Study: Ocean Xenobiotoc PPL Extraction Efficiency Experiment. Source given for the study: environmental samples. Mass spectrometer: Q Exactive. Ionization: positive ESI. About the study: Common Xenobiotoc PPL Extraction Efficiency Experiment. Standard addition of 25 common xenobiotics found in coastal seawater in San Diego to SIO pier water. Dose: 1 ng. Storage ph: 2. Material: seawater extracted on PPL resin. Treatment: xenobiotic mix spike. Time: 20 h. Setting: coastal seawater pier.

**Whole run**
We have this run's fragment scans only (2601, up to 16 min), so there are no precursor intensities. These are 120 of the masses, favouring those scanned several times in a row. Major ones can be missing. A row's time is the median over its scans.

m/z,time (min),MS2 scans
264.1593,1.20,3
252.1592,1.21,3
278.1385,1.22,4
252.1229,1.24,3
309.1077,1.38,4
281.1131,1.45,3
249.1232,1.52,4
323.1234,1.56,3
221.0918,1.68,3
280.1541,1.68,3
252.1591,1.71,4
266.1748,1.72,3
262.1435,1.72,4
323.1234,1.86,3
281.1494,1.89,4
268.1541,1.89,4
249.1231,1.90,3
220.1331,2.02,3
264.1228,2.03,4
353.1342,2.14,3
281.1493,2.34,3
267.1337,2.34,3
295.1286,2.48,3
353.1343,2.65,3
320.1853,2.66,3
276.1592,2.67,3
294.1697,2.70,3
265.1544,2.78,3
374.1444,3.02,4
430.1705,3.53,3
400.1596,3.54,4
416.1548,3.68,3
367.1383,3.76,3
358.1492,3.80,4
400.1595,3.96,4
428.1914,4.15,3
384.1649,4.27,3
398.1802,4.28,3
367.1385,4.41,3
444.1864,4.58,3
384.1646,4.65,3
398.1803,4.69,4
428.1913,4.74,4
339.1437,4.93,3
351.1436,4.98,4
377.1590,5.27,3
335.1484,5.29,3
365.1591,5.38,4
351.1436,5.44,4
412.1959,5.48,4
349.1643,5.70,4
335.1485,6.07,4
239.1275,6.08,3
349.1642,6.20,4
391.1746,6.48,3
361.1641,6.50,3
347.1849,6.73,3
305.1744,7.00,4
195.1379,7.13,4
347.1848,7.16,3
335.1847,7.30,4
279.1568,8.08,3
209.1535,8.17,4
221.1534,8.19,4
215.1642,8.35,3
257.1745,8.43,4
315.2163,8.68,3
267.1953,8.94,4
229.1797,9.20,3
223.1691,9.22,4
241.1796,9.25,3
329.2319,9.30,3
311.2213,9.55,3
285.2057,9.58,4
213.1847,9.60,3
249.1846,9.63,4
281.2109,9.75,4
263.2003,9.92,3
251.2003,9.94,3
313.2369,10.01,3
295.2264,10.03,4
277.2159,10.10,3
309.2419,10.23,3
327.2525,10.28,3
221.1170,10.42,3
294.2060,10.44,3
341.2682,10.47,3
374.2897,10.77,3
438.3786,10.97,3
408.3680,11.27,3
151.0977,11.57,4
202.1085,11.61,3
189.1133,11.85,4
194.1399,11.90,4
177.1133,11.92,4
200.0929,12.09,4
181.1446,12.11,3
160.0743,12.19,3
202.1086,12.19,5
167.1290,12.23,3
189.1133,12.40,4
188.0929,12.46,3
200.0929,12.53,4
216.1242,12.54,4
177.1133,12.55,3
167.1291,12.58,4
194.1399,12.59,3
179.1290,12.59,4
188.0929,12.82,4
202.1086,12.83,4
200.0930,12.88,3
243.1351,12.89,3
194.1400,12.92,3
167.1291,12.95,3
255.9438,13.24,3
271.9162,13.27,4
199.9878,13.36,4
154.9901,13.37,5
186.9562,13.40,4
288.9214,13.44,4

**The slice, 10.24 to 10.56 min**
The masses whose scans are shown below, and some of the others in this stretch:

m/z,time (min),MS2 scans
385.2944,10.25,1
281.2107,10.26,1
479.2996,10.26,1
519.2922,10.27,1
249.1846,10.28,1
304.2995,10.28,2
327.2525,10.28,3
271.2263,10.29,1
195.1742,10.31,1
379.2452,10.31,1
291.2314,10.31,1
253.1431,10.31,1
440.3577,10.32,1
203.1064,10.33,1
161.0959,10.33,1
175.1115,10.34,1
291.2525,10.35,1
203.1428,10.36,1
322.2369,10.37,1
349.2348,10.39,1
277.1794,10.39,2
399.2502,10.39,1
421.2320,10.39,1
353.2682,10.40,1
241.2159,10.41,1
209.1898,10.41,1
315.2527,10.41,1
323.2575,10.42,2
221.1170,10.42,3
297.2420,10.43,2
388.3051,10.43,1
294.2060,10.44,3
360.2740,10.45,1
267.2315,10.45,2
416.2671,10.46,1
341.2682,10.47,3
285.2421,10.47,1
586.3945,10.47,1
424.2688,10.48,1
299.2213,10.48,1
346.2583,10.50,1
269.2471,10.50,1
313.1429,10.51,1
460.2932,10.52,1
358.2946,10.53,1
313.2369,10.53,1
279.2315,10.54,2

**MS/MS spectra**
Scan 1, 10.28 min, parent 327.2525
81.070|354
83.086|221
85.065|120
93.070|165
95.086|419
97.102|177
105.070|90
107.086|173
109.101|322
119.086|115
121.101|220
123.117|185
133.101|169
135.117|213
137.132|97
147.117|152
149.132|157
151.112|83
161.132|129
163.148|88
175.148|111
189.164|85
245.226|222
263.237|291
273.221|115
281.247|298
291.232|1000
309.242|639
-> Ion formula C19H35O4+; adduct and structure open.
Assigned peaks:
  81.070 C6H9+
  83.086 C6H11+
  85.065 C5H9O+
  93.070 C7H9+
  95.086 C7H11+
  97.102 C7H13+
  105.070 C8H9+
  107.086 C8H11+
  109.101 C8H13+
  119.086 C9H11+
  123.117 C9H15+
  135.117 C10H15+
  137.132 C10H17+
  147.117 C11H15+
  149.132 C11H17+
  151.112 C10H15O+
  161.132 C12H17+
  163.148 C12H19+
  175.148 C13H19+
  245.226 C18H29+
  263.237 C18H31O+ (loss of CH2O2 + H2O)
  273.221 C19H29O+ (loss of 3 H2O)
  281.247 C18H33O2+ (loss of CH2O2)
  291.232 C19H31O2+ (loss of 2 H2O)
  309.242 C19H33O3+ (loss of H2O)

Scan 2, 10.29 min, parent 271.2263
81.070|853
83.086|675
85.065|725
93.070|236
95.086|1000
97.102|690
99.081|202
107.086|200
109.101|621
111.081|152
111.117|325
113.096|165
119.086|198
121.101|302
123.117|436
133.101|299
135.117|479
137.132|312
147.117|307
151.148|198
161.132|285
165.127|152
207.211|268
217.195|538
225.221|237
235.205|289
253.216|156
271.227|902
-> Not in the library, but it fragments like 12-Hydroxy lauric acid (O=C(O)CCCCCCCCCCCO) offset by +54.0470 = +C4H6. (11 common, 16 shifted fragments) That gives C16H30O3 ([M+H]+). Treat the relationship as a lead only.
Assigned peaks:
  81.070 C6H9+
  83.086 C6H11+
  85.065 C5H9O+
  93.070 C7H9+
  95.086 C7H11+
  97.102 C7H13+
  99.081 C6H11O+
  107.086 C8H11+
  109.101 C8H13+
  111.081 C7H11O+
  111.117 C8H15+
  113.096 C7H13O+
  123.117 C9H15+
  135.117 C10H15+
  137.132 C10H17+
  147.117 C11H15+
  151.148 C11H19+
  217.195 C16H25+ (loss of 3 H2O)
  235.205 C16H27O+ (loss of 2 H2O)
  253.216 C16H29O2+ (loss of H2O)
  271.227 C16H31O3+ (precursor)

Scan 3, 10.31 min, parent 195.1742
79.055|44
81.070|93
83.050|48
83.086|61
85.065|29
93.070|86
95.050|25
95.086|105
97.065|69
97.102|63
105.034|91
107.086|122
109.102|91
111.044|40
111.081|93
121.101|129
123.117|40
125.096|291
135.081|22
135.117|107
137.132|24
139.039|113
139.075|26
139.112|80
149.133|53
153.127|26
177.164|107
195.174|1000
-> C13H23O+; most likely C13H22O as [M+H]+. No structure assigned.
Assigned peaks:
  79.055 C6H7+
  81.070 C6H9+
  83.050 C5H7O+
  83.086 C6H11+
  85.065 C5H9O+
  93.070 C7H9+
  95.050 C6H7O+
  95.086 C7H11+
  97.065 C6H9O+ (loss of C7H14)
  97.102 C7H13+ (loss of C6H10O)
  107.086 C8H11+ (loss of C5H12O)
  109.102 C8H13+ (loss of C5H10O)
  111.081 C7H11O+ (loss of C6H12)
  123.117 C9H15+ (loss of C4H8O)
  125.096 C8H13O+ (loss of C5H10)
  135.117 C10H15+ (loss of C3H8O)
  137.132 C10H17+ (loss of C3H6O)
  139.112 C9H15O+ (loss of C4H8)
  149.133 C11H17+ (loss of C2H6O)
  153.127 C10H17O+ (loss of C3H6)
  177.164 C13H21+ (loss of H2O)
  195.174 C13H23O+ (precursor)

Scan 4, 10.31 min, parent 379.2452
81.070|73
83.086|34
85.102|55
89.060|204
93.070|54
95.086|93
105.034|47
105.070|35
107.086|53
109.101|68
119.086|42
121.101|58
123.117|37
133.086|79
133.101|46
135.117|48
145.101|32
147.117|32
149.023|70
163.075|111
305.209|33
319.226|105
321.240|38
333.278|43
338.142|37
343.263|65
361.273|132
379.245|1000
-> Best ion formula, uncertain: C20H36NaO5+. Another ion of the same compound would help confirm this.
Assigned peaks:
  81.070 C6H9+
  83.086 C6H11+
  85.102 C6H13+
  93.070 C7H9+
  95.086 C7H11+
  105.034 C7H5O+
  105.070 C8H9+
  107.086 C8H11+
  109.101 C8H13+
  119.086 C9H11+
  123.117 C9H15+
  135.117 C10H15+
  145.101 C11H13+
  147.117 C11H15+
  163.075 C10H11O2+
  305.209 C17H30NaO3+ (loss of C3H6O2)
  319.226 C18H32NaO3+ (loss of C2H4O2)
  379.245 C20H36NaO5+ (precursor)

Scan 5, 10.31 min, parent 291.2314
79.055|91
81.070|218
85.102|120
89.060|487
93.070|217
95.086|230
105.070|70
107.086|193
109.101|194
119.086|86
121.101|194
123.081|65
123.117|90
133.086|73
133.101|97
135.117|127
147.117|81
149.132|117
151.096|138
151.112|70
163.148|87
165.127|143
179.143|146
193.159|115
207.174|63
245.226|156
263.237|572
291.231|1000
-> Ion formula C19H31O2+; adduct and structure open.
Assigned peaks:
  79.055 C6H7+
  81.070 C6H9+
  85.102 C6H13+
  93.070 C7H9+
  95.086 C7H11+
  105.070 C8H9+
  107.086 C8H11+
  109.101 C8H13+
  119.086 C9H11+
  123.081 C8H11O+
  123.117 C9H15+
  135.117 C10H15+
  147.117 C11H15+
  149.132 C11H17+
  151.112 C10H15O+
  163.148 C12H19+
  165.127 C11H17O+
  179.143 C12H19O+
  193.159 C13H21O+ (loss of C6H10O)
  207.174 C14H23O+ (loss of C5H8O)
  245.226 C18H29+ (loss of CH2O2)
  263.237 C18H31O+ (loss of CO)
  291.231 C19H31O2+ (precursor)

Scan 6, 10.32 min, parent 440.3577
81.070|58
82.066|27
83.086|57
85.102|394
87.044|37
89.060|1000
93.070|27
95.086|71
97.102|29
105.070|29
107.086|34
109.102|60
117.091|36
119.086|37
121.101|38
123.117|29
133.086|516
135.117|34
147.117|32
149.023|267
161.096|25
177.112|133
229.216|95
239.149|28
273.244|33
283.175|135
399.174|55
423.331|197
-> C22H50NO7+; most likely C22H46O7 as [M+NH4]+. No structure assigned. Class: Organooxygen compounds.
Structure candidates for C22H46O7 [M+NH4]+, most likely first:
  CCCCCCCCCCOCCOCCOCCOCCOCCOCCO: 45%
  CC(C)CCCCCCCOCCOCCOCCOCCOCCOCCO: 6%
  not listed: 49%
Assigned peaks:
  81.070 C6H9+
  83.086 C6H11+
  85.102 C6H13+
  89.060 C4H9O2+
  95.086 C7H11+
  109.102 C8H13+
  177.112 C8H17O4+
  283.175 C12H27O7+

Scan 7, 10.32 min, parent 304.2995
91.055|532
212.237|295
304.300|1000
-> Ion formula C21H38N+; adduct and structure open. Class: Benzene and substituted derivatives.
Assigned peaks:
  91.055 C7H7+
  212.237 C14H30N+ (loss of C7H8)
  304.300 C21H38N+ (precursor)

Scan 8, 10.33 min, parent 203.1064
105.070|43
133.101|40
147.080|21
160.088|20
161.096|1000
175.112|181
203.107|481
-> Ion formula C13H15O2+; adduct and structure open.
Assigned peaks:
  105.070 C8H9+ (loss of C5H6O2)
  161.096 C11H13O+ (loss of C2H2O)
  175.112 C12H15O+ (loss of CO)
  203.107 C13H15O2+ (precursor)

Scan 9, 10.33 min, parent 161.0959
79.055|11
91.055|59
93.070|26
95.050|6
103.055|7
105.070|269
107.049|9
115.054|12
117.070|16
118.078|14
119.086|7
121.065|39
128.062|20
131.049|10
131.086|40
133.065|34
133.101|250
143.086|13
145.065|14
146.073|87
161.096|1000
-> Ion formula C11H13O+; adduct and structure open.
Assigned peaks:
  91.055 C7H7+ (loss of C4H6O)
  93.070 C7H9+ (loss of C4H4O)
  105.070 C8H9+ (loss of C3H4O)
  115.054 C9H7+ (loss of C2H6O)
  117.070 C9H9+ (loss of C2H4O)
  121.065 C8H9O+ (loss of C3H4)
  131.086 C10H11+ (loss of CH2O)
  133.065 C9H9O+ (loss of C2H4)
  143.086 C11H11+ (loss of H2O)
  145.065 C10H9O+ (loss of CH4)
  146.073 C10H10O+•
  161.096 C11H13O+ (precursor)

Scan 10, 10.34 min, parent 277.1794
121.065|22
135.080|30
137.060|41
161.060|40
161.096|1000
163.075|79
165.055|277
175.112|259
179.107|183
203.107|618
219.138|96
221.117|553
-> Ion formula C17H25O3+; adduct and structure open.
Structure candidates for C17H24O3 [M+H]+, most likely first:
  CC(C)(C)C1=CC(=CC(=O)CO)C=C(C(C)(C)C)C1=O: 10%
  not listed: 90%
Assigned peaks:
  137.060 C8H9O2+
  161.096 C11H13O+
  163.075 C10H11O2+
  165.055 C9H9O3+
  175.112 C12H15O+
  179.107 C11H15O2+ (loss of C6H10O)
  203.107 C13H15O2+ (loss of C4H10O)
  219.138 C14H19O2+ (loss of C3H6O)
  221.117 C13H17O3+ (loss of C4H8)

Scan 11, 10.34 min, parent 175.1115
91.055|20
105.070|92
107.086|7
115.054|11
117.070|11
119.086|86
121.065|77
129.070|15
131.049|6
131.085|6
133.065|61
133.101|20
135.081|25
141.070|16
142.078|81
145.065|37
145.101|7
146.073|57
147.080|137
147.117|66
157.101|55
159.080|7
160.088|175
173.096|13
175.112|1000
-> Ion formula C12H15O+; adduct and structure open.
Assigned peaks:
  91.055 C7H7+ (loss of C5H8O)
  105.070 C8H9+ (loss of C4H6O)
  115.054 C9H7+ (loss of C3H8O)
  117.070 C9H9+ (loss of C3H6O)
  119.086 C9H11+ (loss of C3H4O)
  121.065 C8H9O+ (loss of C4H6)
  129.070 C10H9+ (loss of C2H6O)
  133.065 C9H9O+ (loss of C3H6)
  135.081 C9H11O+ (loss of C3H4)
  141.070 C11H9+
  142.078 C11H10+•
  145.065 C10H9O+ (loss of C2H6)
  145.101 C11H13+ (loss of CH2O)
  146.073 C10H10O+•
  147.080 C10H11O+ (loss of C2H4)
  147.117 C11H15+ (loss of CO)
  157.101 C12H13+ (loss of H2O)
  159.080 C11H11O+ (loss of CH4)
  160.088 C11H12O+•
  175.112 C12H15O+ (precursor)

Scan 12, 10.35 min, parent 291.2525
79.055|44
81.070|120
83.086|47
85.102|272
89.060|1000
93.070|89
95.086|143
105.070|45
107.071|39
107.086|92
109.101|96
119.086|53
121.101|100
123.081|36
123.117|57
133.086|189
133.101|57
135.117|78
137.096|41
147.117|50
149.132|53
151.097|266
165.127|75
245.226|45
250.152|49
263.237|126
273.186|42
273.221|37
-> C16H35O4+; most likely C16H34O4 as [M+H]+. No structure assigned. Class: Organooxygen compounds. This scan alone may not settle the call.
Structure candidates for C16H34O4 [M+H]+, most likely first:
  2-[2-(2-decoxyethoxy)ethoxy]ethanol, CCCCCCCCCCOCCOCCOCCO: 44%
  2-[2-[2-(8-methylnonoxy)ethoxy]ethoxy]ethanol, CC(C)CCCCCCCOCCOCCOCCO: 6%
  2-[2-[2-(3-methylnonoxy)ethoxy]ethoxy]ethanol, CCCCCCC(C)CCOCCOCCOCCO: 3%
  not listed: 47%
Assigned peaks:
  79.055 C6H7+
  81.070 C6H9+
  83.086 C6H11+
  85.102 C6H13+
  93.070 C7H9+
  95.086 C7H11+
  105.070 C8H9+
  107.086 C8H11+
  109.101 C8H13+
  119.086 C9H11+
  123.117 C9H15+
  135.117 C10H15+
  137.096 C9H13O+
  147.117 C11H15+
  149.132 C11H17+
  151.097 C6H15O4+

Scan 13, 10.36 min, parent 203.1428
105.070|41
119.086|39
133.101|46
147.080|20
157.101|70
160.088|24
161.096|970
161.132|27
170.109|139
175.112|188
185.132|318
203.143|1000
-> Ion formula C14H19O+; adduct and structure open.
Assigned peaks:
  105.070 C8H9+ (loss of C6H10O)
  119.086 C9H11+ (loss of C5H8O)
  157.101 C12H13+ (loss of C2H6O)
  161.096 C11H13O+ (loss of C3H6)
  170.109 C13H14+•
  175.112 C12H15O+ (loss of C2H4)
  185.132 C14H17+ (loss of H2O)
  203.143 C14H19O+ (precursor)

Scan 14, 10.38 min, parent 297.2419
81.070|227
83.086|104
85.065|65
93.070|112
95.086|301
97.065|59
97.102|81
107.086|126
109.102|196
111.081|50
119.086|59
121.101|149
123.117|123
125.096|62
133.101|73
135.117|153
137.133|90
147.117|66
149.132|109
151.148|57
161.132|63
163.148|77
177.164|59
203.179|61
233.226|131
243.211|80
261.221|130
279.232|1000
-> Ion formula C18H33O3+; adduct and structure open.
Assigned peaks:
  81.070 C6H9+
  83.086 C6H11+
  85.065 C5H9O+
  93.070 C7H9+
  95.086 C7H11+
  97.065 C6H9O+
  97.102 C7H13+
  107.086 C8H11+
  109.102 C8H13+
  111.081 C7H11O+
  119.086 C9H11+
  123.117 C9H15+
  125.096 C8H13O+
  135.117 C10H15+
  137.133 C10H17+
  147.117 C11H15+
  149.132 C11H17+
  151.148 C11H19+
  161.132 C12H17+
  163.148 C12H19+
  177.164 C13H21+
  203.179 C15H23+
  233.226 C17H29+ (loss of CH2O2 + H2O)
  243.211 C18H27+ (loss of 3 H2O)
  261.221 C18H29O+ (loss of 2 H2O)
  279.232 C18H31O2+ (loss of H2O)

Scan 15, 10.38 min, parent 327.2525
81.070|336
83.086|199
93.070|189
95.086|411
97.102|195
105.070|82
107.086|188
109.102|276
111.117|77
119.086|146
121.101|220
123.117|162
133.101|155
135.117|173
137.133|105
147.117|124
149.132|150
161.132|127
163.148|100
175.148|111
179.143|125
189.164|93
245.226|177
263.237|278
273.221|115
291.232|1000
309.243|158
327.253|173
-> Ion formula C19H35O4+; adduct and structure open.
Assigned peaks:
  81.070 C6H9+
  83.086 C6H11+
  93.070 C7H9+
  95.086 C7H11+
  97.102 C7H13+
  105.070 C8H9+
  107.086 C8H11+
  109.102 C8H13+
  111.117 C8H15+
  119.086 C9H11+
  123.117 C9H15+
  135.117 C10H15+
  137.133 C10H17+
  147.117 C11H15+
  149.132 C11H17+
  161.132 C12H17+
  163.148 C12H19+
  175.148 C13H19+
  179.143 C12H19O+
  245.226 C18H29+
  263.237 C18H31O+ (loss of CH2O2 + H2O)
  273.221 C19H29O+ (loss of 3 H2O)
  291.232 C19H31O2+ (loss of 2 H2O)
  309.243 C19H33O3+ (loss of H2O)
  327.253 C19H35O4+ (precursor)

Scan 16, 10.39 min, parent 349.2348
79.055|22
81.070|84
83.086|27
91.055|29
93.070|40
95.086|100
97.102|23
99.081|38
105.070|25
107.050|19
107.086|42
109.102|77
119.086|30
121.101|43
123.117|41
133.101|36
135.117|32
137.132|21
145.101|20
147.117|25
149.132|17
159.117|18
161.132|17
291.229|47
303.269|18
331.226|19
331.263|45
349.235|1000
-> Best ion formula, uncertain: C19H34NaO4+.
Assigned peaks:
  79.055 C6H7+
  81.070 C6H9+
  83.086 C6H11+
  91.055 C7H7+
  93.070 C7H9+
  95.086 C7H11+
  97.102 C7H13+
  99.081 C6H11O+
  105.070 C8H9+
  107.050 C7H7O+
  107.086 C8H11+
  109.102 C8H13+
  119.086 C9H11+
  123.117 C9H15+
  135.117 C10H15+
  137.132 C10H17+
  145.101 C11H13+
  147.117 C11H15+
  149.132 C11H17+
  159.117 C12H15+
  161.132 C12H17+
  291.229 C17H32NaO2+ (loss of C2H2O2)
  349.235 C19H34NaO4+ (precursor)

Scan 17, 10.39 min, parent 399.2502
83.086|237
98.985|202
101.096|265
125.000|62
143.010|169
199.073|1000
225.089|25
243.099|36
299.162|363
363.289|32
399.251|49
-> [M+H]+, C18H39O7P, CCCCOCCOP(=O)(OCCOCCCC)OCCOCCCC, Tri(butoxyethyl)phosphate [level 2]. (Organic acids and derivatives / Organic phosphoric acids and derivatives).
Assigned peaks:
  83.086 C6H11+
  98.985 H4O4P+
  101.096 C6H13O+ (piece *CCOCCCC)
  125.000 C2H6O4P+
  143.010 C2H8O5P+
  199.073 C6H16O5P+
  225.089 C8H18O5P+
  243.099 C8H20O6P+
  299.162 C12H28O6P+ (piece *OP(=O)(OCCOCCCC)OCCOCCCC)
  399.251 C18H40O7P+ (precursor)

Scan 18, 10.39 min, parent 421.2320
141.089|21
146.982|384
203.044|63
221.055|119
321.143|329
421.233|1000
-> Comes out with scan 17, and together they fit one molecule, C18H39O7P, as [M+H]+ there and [M+Na]+ here. So this ion is probably C18H39NaO7P+.
Structure candidates for C18H39O7P [M+Na]+, most likely first:
  Tri(butoxyethyl)phosphate, CCCCOCCOP(=O)(OCCOCCCC)OCCOCCCC: 17%
  not listed: 83%
Assigned peaks:
  141.089 C6H14NaO2+
  146.982 C2H5NaO4P+
  203.044 C6H13NaO4P+
  221.055 C6H15NaO5P+
  421.233 C18H39NaO7P+ (precursor)

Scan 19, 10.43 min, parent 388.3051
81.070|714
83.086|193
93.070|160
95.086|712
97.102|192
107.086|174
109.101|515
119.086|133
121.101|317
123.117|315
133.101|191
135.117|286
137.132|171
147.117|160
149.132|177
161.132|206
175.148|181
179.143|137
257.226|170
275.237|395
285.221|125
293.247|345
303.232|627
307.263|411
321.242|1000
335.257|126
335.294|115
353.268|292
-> C21H42NO5+; most likely C21H38O5 as [M+NH4]+. No structure assigned.
Assigned peaks:
  81.070 C6H9+
  83.086 C6H11+
  93.070 C7H9+
  95.086 C7H11+
  97.102 C7H13+
  107.086 C8H11+
  109.101 C8H13+
  119.086 C9H11+
  123.117 C9H15+
  135.117 C10H15+
  137.132 C10H17+
  147.117 C11H15+
  149.132 C11H17+
  161.132 C12H17+
  175.148 C13H19+
  179.143 C12H19O+
  257.226 C19H29+
  275.237 C19H31O+
  285.221 C20H29O+
  303.232 C20H31O2+

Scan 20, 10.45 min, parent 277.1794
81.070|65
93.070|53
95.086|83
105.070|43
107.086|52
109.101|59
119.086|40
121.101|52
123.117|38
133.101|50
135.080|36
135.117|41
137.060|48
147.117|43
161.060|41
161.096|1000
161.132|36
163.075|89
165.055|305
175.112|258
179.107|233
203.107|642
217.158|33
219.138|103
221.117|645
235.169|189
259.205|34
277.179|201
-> Ion formula C17H25O3+; adduct and structure open.
Assigned peaks:
  81.070 C6H9+
  93.070 C7H9+
  95.086 C7H11+
  105.070 C8H9+
  107.086 C8H11+
  109.101 C8H13+
  119.086 C9H11+
  135.117 C10H15+
  137.060 C8H9O2+
  147.117 C11H15+
  161.060 C10H9O2+
  161.096 C11H13O+
  163.075 C10H11O2+
  165.055 C9H9O3+
  175.112 C12H15O+
  179.107 C11H15O2+ (loss of C6H10O)
  203.107 C13H15O2+ (loss of C4H10O)
  219.138 C14H19O2+ (loss of C3H6O)
  221.117 C13H17O3+ (loss of C4H8)
  235.169 C15H23O2+ (loss of C2H2O)
  277.179 C17H25O3+ (precursor)

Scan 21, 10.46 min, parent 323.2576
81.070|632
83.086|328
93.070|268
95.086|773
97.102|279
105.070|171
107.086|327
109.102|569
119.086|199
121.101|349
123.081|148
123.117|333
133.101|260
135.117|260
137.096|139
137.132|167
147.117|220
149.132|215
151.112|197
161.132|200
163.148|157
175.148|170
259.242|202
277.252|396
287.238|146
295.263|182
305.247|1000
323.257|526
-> Formula C20H34O3, ion [M+H]+. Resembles Imbricatolic Acid (C=C1CCC2C(C)(C(=O)O)CCCC2(C)C1CCC(C)CCO) but not peak for peak; possibly an isomer. Class: Lipids and lipid-like molecules / Prenol lipids.
Assigned peaks:
  81.070 C6H9+
  83.086 C6H11+
  93.070 C7H9+
  95.086 C7H11+
  97.102 C7H13+
  105.070 C8H9+
  107.086 C8H11+
  109.102 C8H13+
  119.086 C9H11+
  123.117 C9H15+
  135.117 C10H15+
  137.132 C10H17+
  147.117 C11H15+
  149.132 C11H17+
  161.132 C12H17+
  163.148 C12H19+
  175.148 C13H19+
  259.242 C19H31+ (loss of CH2O2 + H2O)
  277.252 C19H33O+ (loss of CH2O2)
  287.238 C20H31O+ (loss of 2 H2O)
  305.247 C20H33O2+ (loss of H2O)
  323.257 C20H35O3+ (precursor)

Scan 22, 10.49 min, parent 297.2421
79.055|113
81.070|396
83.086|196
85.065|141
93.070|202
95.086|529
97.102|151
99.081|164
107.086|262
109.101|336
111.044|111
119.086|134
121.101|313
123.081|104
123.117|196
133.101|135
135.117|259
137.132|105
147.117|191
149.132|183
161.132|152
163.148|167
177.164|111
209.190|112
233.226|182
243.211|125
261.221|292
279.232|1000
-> Ion formula C18H33O3+; adduct and structure open.
Assigned peaks:
  79.055 C6H7+
  81.070 C6H9+
  83.086 C6H11+
  85.065 C5H9O+
  93.070 C7H9+
  95.086 C7H11+
  97.102 C7H13+
  99.081 C6H11O+
  107.086 C8H11+
  109.101 C8H13+
  111.044 C6H7O2+
  119.086 C9H11+
  123.081 C8H11O+
  123.117 C9H15+
  135.117 C10H15+
  137.132 C10H17+
  147.117 C11H15+
  149.132 C11H17+
  161.132 C12H17+
  163.148 C12H19+
  177.164 C13H21+
  209.190 C14H25O+ (loss of C4H8O2)
  233.226 C17H29+ (loss of CH2O2 + H2O)
  243.211 C18H27+ (loss of 3 H2O)
  261.221 C18H29O+ (loss of 2 H2O)
  279.232 C18H31O2+ (loss of H2O)

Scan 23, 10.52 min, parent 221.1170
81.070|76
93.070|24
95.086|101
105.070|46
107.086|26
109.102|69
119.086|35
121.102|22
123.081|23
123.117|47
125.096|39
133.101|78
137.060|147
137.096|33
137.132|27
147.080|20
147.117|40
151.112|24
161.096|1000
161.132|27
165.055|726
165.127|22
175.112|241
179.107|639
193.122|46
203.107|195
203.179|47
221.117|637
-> Ion formula C13H17O3+; adduct and structure open. May be an in-source fragment.
Assigned peaks:
  81.070 C6H9+
  95.086 C7H11+
  105.070 C8H9+
  109.102 C8H13+
  123.117 C9H15+ (loss of C4H2O3)
  137.060 C8H9O2+ (loss of C5H8O)
  147.117 C11H15+ (loss of C2H2O3)
  161.096 C11H13O+ (loss of C2H4O2)
  165.055 C9H9O3+ (loss of C4H8)
  175.112 C12H15O+ (loss of CH2O2)
  179.107 C11H15O2+ (loss of C2H2O)
  193.122 C12H17O2+ (loss of CO)
  203.107 C13H15O2+ (loss of H2O)
  221.117 C13H17O3+ (precursor)

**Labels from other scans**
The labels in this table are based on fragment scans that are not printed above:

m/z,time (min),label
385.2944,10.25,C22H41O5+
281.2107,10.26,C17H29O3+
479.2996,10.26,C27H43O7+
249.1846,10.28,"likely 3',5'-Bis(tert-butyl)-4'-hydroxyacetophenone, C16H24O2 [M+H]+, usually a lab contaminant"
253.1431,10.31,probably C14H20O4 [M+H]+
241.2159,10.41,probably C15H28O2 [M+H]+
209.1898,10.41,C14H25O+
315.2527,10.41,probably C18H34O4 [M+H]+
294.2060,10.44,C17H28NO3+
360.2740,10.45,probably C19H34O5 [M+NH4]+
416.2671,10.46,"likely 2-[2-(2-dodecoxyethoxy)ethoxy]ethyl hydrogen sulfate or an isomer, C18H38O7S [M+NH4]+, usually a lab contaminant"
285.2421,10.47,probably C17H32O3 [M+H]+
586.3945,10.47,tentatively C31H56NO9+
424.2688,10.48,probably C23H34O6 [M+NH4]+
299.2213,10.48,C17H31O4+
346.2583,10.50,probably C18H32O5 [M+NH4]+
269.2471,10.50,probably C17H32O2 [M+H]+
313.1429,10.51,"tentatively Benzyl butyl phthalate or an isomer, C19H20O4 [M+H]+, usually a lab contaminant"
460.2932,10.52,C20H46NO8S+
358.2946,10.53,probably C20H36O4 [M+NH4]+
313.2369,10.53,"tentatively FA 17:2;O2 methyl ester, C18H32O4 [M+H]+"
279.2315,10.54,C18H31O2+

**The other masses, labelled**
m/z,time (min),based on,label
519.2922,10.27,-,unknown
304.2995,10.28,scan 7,C21H38N+
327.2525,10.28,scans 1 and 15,C19H35O4+
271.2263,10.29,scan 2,probably C16H30O3 [M+H]+
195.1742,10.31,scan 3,probably C13H22O [M+H]+
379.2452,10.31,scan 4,tentatively C20H36NaO5+
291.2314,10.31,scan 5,C19H31O2+
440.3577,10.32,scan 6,probably C22H46O7 [M+NH4]+
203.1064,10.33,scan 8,C13H15O2+
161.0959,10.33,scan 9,C11H13O+
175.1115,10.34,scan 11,C12H15O+
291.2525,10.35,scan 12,probably C16H34O4 [M+H]+
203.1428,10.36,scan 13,C14H19O+
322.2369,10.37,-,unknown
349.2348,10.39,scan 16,tentatively C19H34NaO4+
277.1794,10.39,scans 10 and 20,C17H25O3+
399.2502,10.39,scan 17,"putatively Tri(butoxyethyl)phosphate, C18H39O7P [M+H]+, usually a lab contaminant"
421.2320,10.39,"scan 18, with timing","probably [M+Na]+ of the molecule that gives 399.2502 (putatively Tri(butoxyethyl)phosphate), usually a lab contaminant"
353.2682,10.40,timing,probably [M+H-H2O]+ of the molecule that gives 388.3051 (C21H38O5)
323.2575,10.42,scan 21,"tentatively Imbricatolic Acid or an isomer, C20H34O3 [M+H]+"
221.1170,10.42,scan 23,C13H17O3+
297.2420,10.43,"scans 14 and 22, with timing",probably [M+H-H2O]+ of the molecule that gives 315.2527 (C18H34O4)
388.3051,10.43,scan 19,probably C21H38O5 [M+NH4]+
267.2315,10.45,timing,probably [M+H-H2O]+ of the molecule that gives 285.2421 (C17H32O3)
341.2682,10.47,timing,probably [M+H]+ of the molecule that gives 358.2946 (C20H36O4)

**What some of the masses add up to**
- At 10.39 min, 2 masses probably come from one molecule, putatively Tri(butoxyethyl)phosphate (C18H39O7P), usually a lab contaminant: 399.2502 [M+H]+ and 421.2320 [M+Na]+.
- At 10.41 min, 2 masses probably come from one molecule, C18H34O4: 315.2527 [M+H]+ and 297.2420 [M+H-H2O]+.
- At 10.43 min, 2 masses probably come from one molecule, C21H38O5: 388.3051 [M+NH4]+ and 353.2682 [M+H-H2O]+.
- At 10.47 min, 2 masses probably come from one molecule, C17H32O3: 285.2421 [M+H]+ and 267.2315 [M+H-H2O]+.
- At 10.53 min, 2 masses probably come from one molecule, C20H36O4: 358.2946 [M+NH4]+ and 341.2682 [M+H]+.